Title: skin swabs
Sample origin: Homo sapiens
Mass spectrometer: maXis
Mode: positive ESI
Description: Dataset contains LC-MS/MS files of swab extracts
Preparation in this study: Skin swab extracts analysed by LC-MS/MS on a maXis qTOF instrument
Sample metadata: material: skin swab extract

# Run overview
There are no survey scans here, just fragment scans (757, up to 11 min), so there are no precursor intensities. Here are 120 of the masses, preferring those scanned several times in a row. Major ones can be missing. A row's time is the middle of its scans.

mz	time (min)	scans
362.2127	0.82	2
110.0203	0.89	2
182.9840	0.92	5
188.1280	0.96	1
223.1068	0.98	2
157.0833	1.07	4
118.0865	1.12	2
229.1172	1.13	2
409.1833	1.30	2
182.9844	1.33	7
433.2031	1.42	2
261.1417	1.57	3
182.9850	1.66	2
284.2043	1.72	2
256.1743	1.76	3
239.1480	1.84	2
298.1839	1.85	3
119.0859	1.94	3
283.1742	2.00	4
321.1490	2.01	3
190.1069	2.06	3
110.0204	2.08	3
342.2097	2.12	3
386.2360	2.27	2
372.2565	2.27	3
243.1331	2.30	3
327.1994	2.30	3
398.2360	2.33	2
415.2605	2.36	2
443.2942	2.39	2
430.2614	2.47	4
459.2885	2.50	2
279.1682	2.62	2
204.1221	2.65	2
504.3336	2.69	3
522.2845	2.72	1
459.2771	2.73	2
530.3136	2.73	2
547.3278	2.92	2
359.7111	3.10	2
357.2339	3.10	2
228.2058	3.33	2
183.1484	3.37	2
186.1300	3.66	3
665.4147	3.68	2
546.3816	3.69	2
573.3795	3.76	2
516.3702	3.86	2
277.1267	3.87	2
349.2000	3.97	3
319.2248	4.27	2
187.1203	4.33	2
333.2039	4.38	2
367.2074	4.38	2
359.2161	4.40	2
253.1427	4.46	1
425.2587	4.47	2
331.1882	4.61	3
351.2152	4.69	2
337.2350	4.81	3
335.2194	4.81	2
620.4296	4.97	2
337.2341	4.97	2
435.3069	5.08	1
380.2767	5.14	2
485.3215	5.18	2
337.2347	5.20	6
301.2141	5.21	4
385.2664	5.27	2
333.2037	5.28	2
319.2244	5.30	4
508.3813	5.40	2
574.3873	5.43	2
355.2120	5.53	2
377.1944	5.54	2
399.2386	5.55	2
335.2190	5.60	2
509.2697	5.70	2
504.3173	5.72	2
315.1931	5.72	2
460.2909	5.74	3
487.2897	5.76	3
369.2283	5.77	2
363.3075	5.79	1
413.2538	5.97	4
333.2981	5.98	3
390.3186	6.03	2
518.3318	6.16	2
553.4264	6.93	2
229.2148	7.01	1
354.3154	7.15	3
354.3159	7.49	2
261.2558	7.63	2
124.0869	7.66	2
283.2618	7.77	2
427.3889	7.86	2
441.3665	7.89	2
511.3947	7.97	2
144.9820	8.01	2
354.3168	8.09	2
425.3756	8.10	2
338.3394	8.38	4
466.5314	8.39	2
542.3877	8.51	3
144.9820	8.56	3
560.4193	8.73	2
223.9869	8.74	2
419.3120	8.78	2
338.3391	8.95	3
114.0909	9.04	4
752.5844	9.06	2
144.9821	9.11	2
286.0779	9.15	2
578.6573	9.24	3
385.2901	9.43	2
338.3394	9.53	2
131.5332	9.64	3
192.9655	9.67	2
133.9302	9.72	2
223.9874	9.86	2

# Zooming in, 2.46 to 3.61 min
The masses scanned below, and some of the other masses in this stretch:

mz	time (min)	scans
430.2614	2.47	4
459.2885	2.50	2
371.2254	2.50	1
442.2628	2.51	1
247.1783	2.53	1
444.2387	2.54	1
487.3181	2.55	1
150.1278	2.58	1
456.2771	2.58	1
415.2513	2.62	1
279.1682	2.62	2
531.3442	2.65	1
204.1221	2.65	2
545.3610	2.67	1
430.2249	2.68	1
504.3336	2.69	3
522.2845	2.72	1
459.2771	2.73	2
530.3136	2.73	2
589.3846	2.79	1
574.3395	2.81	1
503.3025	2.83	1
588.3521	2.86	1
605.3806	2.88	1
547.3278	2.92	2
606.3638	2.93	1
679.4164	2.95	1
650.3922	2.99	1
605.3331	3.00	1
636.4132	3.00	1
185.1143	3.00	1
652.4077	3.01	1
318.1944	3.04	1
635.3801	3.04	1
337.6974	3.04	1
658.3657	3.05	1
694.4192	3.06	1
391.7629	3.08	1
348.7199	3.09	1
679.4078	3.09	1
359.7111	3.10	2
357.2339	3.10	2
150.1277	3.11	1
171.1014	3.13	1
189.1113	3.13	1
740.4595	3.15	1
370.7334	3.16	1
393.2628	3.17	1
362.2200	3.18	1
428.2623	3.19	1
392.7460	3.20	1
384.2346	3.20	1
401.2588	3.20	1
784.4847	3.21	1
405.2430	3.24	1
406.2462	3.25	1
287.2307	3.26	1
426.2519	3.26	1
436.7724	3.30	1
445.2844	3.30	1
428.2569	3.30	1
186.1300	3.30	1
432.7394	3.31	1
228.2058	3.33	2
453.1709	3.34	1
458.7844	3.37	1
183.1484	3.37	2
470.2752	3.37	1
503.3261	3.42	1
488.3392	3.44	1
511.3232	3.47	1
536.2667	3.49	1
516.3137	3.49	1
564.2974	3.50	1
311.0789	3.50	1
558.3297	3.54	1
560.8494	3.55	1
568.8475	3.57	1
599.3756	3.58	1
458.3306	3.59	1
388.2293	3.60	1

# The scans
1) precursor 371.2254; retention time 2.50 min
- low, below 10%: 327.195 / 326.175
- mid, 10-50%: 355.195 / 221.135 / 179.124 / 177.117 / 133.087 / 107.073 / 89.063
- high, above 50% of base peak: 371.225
Ion formula probably C16H35O9+.

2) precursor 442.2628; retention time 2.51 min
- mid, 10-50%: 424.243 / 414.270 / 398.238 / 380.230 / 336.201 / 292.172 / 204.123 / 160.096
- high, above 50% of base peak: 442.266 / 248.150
Ion C19H40NO10+, likely [M+H]+ of C19H39NO10; structure open. A better scan would help confirm this. Confidence 0.78.
Fragment ions:
  m/z 160.096 C7H14NO3+
  m/z 204.123 C9H18NO4+
  m/z 248.150 C11H22NO5+
  m/z 292.172 C13H26NO6+
  m/z 336.201 C15H30NO7+
  m/z 380.230 C17H34NO8+ (loss of C2H6O2)
  m/z 398.238 C17H36NO9+ (loss of C2H4O)
  m/z 414.270 C18H40NO9+ (loss of CO)
  m/z 442.266 C19H40NO10+ precursor
Ranked candidates for C19H39NO10 [M+H]+:
  O=CN(CCOCCOCCOCCO)CCOCCOCCOCCOCCO (in silico): 13%
  other: 87%

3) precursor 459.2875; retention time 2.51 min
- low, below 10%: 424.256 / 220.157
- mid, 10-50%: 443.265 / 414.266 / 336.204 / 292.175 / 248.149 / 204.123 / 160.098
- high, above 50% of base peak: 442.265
Appears at about the same time as scan 2, and together they fit one molecule, C19H39NO10, as [M+H]+ there and [M+NH4]+ here. Going by this scan only: Losses from the precursor: NH3 to 442.265, CH3NO to 414.266.

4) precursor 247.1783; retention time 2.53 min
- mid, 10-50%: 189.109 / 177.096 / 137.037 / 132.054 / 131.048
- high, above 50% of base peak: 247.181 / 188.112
Ion formula probably C15H23N2O+. A better scan would help confirm this. Much of the strong signal is not assigned to this ion.

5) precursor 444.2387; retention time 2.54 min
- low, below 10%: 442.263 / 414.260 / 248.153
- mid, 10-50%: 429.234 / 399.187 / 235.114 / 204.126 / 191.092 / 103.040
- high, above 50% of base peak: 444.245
Unknown.

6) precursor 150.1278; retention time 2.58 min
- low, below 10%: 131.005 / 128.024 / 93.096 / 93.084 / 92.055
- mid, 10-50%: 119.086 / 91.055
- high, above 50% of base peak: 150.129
Ion formula probably C10H16N+. A better scan would help confirm this. Confidence 0.90.
Fragment ions:
  m/z 91.055 C7H7+ (loss of C3H9N)
  m/z 119.086 C9H11+ (loss of CH5N)
  m/z 150.129 C10H16N+ precursor

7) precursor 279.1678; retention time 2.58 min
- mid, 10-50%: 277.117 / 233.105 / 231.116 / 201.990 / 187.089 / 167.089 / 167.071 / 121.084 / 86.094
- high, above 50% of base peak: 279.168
Ion formula probably C15H23N2O3+. A better scan would help confirm this. Much of the strong signal is not assigned to this ion.

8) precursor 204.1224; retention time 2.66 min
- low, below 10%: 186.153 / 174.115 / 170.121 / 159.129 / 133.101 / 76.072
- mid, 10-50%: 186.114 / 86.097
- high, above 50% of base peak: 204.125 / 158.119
The ion is C9H18NO4+. Confidence 0.92. Class: Carboxylic acids and derivatives.
Fragment ions:
  m/z 86.097 C5H12N+
  m/z 158.119 C8H16NO2+ (loss of CH2O2)
  m/z 186.114 C9H16NO3+ (loss of H2O)
  m/z 204.125 C9H18NO4+ precursor

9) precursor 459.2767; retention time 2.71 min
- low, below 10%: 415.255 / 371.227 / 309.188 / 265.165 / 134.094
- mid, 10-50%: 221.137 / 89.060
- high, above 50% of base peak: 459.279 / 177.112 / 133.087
C20H42O11, [M+H]+: decaethylene glycol or an isomer (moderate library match). OCCOCCOCCOCCOCCOCCOCCOCCOCCOCCO. (Organooxygen compounds).
Fragment ions:
  m/z 89.060 C4H9O2+
  m/z 133.087 C6H13O3+
  m/z 177.112 C8H17O4+
  m/z 221.137 C10H21O5+
  m/z 265.165 C12H25O6+
  m/z 309.188 C14H29O7+
  m/z 371.227 C16H35O9+ (loss of C4H8O2)
  m/z 415.255 C18H39O10+ (loss of C2H4O)
  m/z 459.279 C20H43O11+ precursor

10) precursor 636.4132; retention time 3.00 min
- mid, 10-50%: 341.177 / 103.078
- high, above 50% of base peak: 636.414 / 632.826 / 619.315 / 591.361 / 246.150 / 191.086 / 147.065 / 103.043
No annotation.

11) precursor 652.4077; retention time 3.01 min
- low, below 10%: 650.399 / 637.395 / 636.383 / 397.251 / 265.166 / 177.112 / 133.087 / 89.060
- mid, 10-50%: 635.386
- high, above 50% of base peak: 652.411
The ion is C28H62NO15+. Confidence 0.98. Class: Organooxygen compounds.
Fragment ions:
  m/z 89.060 C4H9O2+
  m/z 133.087 C6H13O3+
  m/z 177.112 C8H17O4+
  m/z 635.386 C28H59O15+ (loss of NH3)
  m/z 636.383 C27H58NO15+ (loss of CH4)
  m/z 652.411 C28H62NO15+ precursor

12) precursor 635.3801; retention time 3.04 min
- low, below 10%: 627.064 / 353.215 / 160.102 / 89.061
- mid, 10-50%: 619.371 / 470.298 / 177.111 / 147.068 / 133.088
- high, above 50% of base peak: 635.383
Ion formula probably C28H59O15+. A better scan would help confirm this.

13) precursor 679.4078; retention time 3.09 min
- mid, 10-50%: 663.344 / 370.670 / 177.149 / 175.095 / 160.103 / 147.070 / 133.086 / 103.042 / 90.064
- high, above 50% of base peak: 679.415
Ion formula probably C30H63O16+. A better scan would help confirm this.

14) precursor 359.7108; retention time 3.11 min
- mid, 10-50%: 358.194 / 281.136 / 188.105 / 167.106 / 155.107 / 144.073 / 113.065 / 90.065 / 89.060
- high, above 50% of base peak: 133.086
Small ions: 89.060 C4H9O2+.

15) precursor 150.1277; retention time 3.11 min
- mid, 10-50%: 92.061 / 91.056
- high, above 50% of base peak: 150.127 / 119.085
The ion is C10H16N+. Confidence 1.00. Class: Benzene and substituted derivatives.
Fragment ions:
  m/z 91.056 C7H7+ (loss of C3H9N)
  m/z 119.085 C9H11+ (loss of CH5N)
  m/z 150.127 C10H16N+ precursor

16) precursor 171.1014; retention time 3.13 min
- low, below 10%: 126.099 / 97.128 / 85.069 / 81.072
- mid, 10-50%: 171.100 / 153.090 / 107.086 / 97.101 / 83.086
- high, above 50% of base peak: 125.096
The ion is C9H15O3+. Confidence 0.98.
Fragment ions:
  m/z 83.086 C6H11+ (loss of C3H4O3)
  m/z 97.101 C7H13+ (loss of C2H2O3)
  m/z 107.086 C8H11+ (loss of CH2O2 + H2O)
  m/z 125.096 C8H13O+ (loss of CH2O2)
  m/z 153.090 C9H13O2+ (loss of H2O)
  m/z 171.100 C9H15O3+ precursor

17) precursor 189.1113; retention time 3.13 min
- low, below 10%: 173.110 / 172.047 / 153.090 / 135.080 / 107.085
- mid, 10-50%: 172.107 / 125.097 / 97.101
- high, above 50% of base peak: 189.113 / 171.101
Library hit: Azelaic acid; C9H16O4; [M+H]+; O=C(O)CCCCCCCC(=O)O. Lipid shorthand: FA 9:1;O2. Class: Lipids and lipid-like molecules > Fatty Acyls.
Fragment ions:
  m/z 97.101 C7H13+ (loss of C2H4O4)
  m/z 107.085 C8H11+
  m/z 125.097 C8H13O+ (loss of CH2O2 + H2O)
  m/z 135.080 C9H11O+ (loss of 3 H2O)
  m/z 153.090 C9H13O2+ (loss of 2 H2O)
  m/z 171.101 C9H15O3+ (loss of H2O)
  m/z 189.113 C9H17O4+ precursor

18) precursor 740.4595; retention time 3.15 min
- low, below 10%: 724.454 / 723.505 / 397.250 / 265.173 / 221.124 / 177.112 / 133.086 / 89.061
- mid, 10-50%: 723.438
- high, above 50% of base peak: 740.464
[M+NH4]+ of C32H66O17, probably HO-PEG16-OH, OCCOCCOCCOCCOCCOCCOCCOCCOCCOCCOCCOCCOCCOCCOCCOCCO. A better scan would help confirm this. Confidence 0.77.
Fragment ions:
  m/z 89.061 C4H9O2+
  m/z 133.086 C6H13O3+
  m/z 177.112 C8H17O4+
  m/z 397.250 C29H33O+
  m/z 723.438 C32H67O17+ (loss of NH3)
  m/z 740.464 C32H70NO17+ precursor
Ranked candidates for C32H66O17 [M+NH4]+:
  HO-PEG16-OH, OCCOCCOCCOCCOCCOCCOCCOCCOCCOCCOCCOCCOCCOCCOCCOCCO: 77%
  other: 23%

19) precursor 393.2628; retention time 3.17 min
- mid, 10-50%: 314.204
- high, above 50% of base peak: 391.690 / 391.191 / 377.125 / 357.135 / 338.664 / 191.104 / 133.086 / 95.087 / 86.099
Small ions: 95.087 C7H11+.

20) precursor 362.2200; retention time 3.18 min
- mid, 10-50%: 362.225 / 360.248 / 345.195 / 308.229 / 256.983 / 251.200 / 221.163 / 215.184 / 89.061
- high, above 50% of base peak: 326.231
Losses from the precursor: NH3 to 345.195. Small ions: 89.061 C4H9O2+.

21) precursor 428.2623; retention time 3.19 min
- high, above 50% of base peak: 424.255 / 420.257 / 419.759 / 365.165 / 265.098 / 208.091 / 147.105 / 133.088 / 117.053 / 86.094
Small ions: 117.053 C5H9O3+, 86.094 C5H12N+.

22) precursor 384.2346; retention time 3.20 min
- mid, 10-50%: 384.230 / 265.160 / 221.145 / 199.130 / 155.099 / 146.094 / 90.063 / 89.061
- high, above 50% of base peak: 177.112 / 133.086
Ion formula probably C18H35NNaO6+. This ion alone may not settle the call. Confidence 0.71.
Fragment ions:
  m/z 89.061 C4H9O2+
  m/z 133.086 C6H13O3+
  m/z 177.112 C8H17O4+
  m/z 199.130 C9H20NaO3+

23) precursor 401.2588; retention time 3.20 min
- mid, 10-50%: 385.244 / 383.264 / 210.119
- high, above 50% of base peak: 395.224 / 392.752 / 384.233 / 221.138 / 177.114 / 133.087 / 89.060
Losses from the precursor: NH3 to 384.233. Small ions: 89.060 C4H9O2+.

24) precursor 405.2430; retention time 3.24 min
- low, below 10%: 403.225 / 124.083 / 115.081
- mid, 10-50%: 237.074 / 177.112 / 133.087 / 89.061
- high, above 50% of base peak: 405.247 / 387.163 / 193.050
Small ions: 89.061 C4H9O2+.

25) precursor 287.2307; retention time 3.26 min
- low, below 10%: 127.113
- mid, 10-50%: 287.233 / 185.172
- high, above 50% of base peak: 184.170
[M+H]+ of C15H30N2O3; best candidate, uncertain: carboxymethyl-dimethyl-[3-(octanoylamino)propyl]azanium, CCCCCCCC(=O)NCCC[N+](C)(C)CC(=O)[O-]. A better scan would help confirm this. Confidence 0.69.
Fragment ions:
  m/z 184.170 C11H22NO+
  m/z 287.233 C15H31N2O3+ precursor
Ranked candidates for C15H30N2O3 [M+H]+:
  carboxymethyl-dimethyl-[3-(octanoylamino)propyl]azanium, CCCCCCCC(=O)NCCC[N+](C)(C)CC(=O)[O-]: 69%
  other: 31%

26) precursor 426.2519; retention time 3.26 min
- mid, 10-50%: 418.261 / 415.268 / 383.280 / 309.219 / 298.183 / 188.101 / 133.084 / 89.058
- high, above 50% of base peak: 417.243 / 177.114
Ion formula probably C19H40NO7S+. This spectrum alone may not be enough to confirm it.

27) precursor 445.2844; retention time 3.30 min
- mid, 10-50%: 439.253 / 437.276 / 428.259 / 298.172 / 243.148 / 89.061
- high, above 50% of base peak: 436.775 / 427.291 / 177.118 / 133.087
Losses from the precursor: NH3 to 428.259. Small ions: 89.061 C4H9O2+.

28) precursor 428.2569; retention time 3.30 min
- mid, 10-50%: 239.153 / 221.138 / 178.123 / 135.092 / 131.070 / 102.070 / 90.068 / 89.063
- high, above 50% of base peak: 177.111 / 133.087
No confident match or formula.

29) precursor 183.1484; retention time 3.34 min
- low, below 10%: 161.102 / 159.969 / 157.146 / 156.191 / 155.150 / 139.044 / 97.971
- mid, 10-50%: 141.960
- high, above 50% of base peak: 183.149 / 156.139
Ion C10H19N2O+, likely [M+H]+ of C10H18N2O; structure open. Confidence 0.88.
Fragment ions:
  m/z 156.139 C9H18NO+ (loss of HCN)
  m/z 183.149 C10H19N2O+ precursor

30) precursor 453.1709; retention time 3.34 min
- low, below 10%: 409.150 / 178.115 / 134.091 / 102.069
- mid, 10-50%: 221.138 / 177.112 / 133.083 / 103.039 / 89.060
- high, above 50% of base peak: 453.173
The ion is C20H30NaO10+. This ion alone may not settle the call.

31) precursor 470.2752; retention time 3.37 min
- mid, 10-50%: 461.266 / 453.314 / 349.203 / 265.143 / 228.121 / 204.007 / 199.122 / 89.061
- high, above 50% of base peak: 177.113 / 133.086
Small ions: 89.061 C4H9O2+. Candidate ion formulas, none certain: C24H40NO8+, score 0.25.

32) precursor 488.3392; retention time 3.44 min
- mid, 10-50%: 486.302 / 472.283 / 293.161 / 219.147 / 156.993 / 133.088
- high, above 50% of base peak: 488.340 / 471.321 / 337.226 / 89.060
Small ions: 89.060 C4H9O2+.

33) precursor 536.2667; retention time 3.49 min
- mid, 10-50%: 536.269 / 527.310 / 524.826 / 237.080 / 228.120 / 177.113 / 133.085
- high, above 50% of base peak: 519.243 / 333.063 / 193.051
The ion is C24H42NO12+. Confidence 0.98. Class: Benzene and substituted derivatives.
Fragment ions:
  m/z 133.085 C6H13O3+
  m/z 177.113 C8H17O4+
  m/z 519.243 C24H39O12+ (loss of NH3)
  m/z 536.269 C24H42NO12+ precursor

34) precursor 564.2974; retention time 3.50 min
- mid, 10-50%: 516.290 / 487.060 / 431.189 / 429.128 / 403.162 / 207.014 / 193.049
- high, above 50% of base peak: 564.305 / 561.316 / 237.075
Losses from the precursor: CH4S to 516.290.

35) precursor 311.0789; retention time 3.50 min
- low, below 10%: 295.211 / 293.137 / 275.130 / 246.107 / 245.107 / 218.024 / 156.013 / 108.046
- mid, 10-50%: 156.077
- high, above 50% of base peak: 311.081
[M+H]+ of C12H14N4O4S; best candidate, uncertain: Sulfadimethoxine, COc1cc(NS(=O)(=O)c2ccc(N)cc2)nc(OC)n1. Confidence 0.58. Class: Benzene and substituted derivatives.
Fragment ions:
  m/z 156.013 C6H6NO2S+
  m/z 156.077 C6H10N3O2+
  m/z 218.024 C6H8N3O4S+ (loss of C6H7N)
  m/z 311.081 C12H15N4O4S+ precursor
Ranked candidates for C12H14N4O4S [M+H]+:
  Sulfadimethoxine, COc1cc(NS(=O)(=O)c2ccc(N)cc2)nc(OC)n1: 58%
  sulphamoprine, COc1cc(OC)nc(NS(=O)(=O)c2ccc(N)cc2)n1: 16%
  Sulfadoxine, COc1ncnc(NS(=O)(=O)c2ccc(N)cc2)c1OC: 15%
  other: 11%

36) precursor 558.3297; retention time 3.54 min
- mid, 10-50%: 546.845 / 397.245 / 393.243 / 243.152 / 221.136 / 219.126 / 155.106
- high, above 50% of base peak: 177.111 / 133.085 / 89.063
Unassigned.

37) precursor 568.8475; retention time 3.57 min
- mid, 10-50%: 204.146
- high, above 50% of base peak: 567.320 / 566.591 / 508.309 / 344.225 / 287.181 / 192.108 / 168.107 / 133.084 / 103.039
No annotation.

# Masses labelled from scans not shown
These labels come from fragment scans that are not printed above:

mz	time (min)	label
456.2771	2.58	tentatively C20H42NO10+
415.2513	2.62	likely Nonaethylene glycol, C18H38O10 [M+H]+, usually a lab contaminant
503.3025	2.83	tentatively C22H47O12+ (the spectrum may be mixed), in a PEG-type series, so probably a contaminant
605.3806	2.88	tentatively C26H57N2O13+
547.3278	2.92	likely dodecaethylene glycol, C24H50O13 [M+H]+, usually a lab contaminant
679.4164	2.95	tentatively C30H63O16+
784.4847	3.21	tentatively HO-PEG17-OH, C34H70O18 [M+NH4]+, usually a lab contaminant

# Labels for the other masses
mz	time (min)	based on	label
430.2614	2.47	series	probably an ethoxylated polymer, in a series with steps of C2H4O
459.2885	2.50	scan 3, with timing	probably [M+NH4]+ of the molecule that gives 442.2628 (C19H39NO10)
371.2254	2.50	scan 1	tentatively C16H35O9+, in a PEG-type series, so probably a contaminant
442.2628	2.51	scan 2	probably C19H39NO10 [M+H]+
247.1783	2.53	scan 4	tentatively C15H23N2O+ (the spectrum may be mixed)
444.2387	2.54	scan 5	unlabelled
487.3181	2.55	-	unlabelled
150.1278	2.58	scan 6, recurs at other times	tentatively C10H16N+ (perhaps background, or a peak's tail)
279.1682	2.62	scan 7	tentatively C15H23N2O3+ (the spectrum may be mixed)
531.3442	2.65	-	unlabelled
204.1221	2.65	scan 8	C9H18NO4+
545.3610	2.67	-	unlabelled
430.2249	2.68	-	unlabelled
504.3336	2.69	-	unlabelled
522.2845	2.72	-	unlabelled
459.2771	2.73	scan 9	tentatively decaethylene glycol or an isomer, C20H42O11 [M+H]+, usually a lab contaminant
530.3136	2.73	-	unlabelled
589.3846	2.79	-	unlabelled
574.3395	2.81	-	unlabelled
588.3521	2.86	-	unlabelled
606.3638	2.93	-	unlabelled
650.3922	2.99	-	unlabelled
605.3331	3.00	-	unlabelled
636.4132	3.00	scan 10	unlabelled
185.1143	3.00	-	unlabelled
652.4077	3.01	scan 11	C28H62NO15+
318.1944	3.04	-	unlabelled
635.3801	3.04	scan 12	tentatively C28H59O15+
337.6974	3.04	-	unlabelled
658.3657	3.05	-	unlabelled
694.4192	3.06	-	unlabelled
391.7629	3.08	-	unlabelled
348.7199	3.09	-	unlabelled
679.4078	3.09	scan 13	tentatively C30H63O16+
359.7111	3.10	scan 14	unlabelled
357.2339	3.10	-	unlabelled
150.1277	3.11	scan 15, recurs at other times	C10H16N+ (perhaps background, or a peak's tail)
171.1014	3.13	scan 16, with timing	probably [M+H-H2O]+ of the molecule that gives 189.1113 (putatively Azelaic acid)
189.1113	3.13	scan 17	putatively Azelaic acid, C9H16O4 [M+H]+
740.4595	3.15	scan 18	likely HO-PEG16-OH, C32H66O17 [M+NH4]+, usually a lab contaminant
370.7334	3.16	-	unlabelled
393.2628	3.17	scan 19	unlabelled
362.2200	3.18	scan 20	unlabelled
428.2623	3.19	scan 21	unlabelled
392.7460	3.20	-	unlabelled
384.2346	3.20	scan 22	tentatively C18H35NNaO6+
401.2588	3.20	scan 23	unlabelled
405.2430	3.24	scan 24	unlabelled
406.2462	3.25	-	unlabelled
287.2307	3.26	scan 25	tentatively carboxymethyl-dimethyl-[3-(octanoylamino)propyl]azanium, C15H30N2O3 [M+H]+, usually a lab contaminant
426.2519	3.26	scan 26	tentatively C19H40NO7S+
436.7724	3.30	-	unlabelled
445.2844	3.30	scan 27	unlabelled
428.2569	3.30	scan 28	unlabelled
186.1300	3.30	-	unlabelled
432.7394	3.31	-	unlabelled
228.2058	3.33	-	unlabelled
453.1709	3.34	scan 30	probably C20H30NaO10+
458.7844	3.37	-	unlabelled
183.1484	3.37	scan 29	probably C10H18N2O [M+H]+
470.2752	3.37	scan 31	unlabelled
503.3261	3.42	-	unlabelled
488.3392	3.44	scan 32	unlabelled
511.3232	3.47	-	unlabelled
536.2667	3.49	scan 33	C24H42NO12+
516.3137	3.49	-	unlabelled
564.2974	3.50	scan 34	unlabelled
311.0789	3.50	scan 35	tentatively Sulfadimethoxine, C12H14N4O4S [M+H]+, often an added standard
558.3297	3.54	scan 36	unlabelled
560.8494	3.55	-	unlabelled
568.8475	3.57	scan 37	unlabelled
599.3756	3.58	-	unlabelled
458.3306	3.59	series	probably an ethoxylated polymer, in a series with steps of C2H4O
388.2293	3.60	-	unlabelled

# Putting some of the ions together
- At 2.51 min, 2 masses probably come from one molecule, C19H39NO10: 442.2628 [M+H]+ and 459.2885 [M+NH4]+.
- At 3.13 min, 2 masses probably come from one molecule, putatively Azelaic acid (C9H16O4): 189.1113 [M+H]+ and 171.1014 [M+H-H2O]+.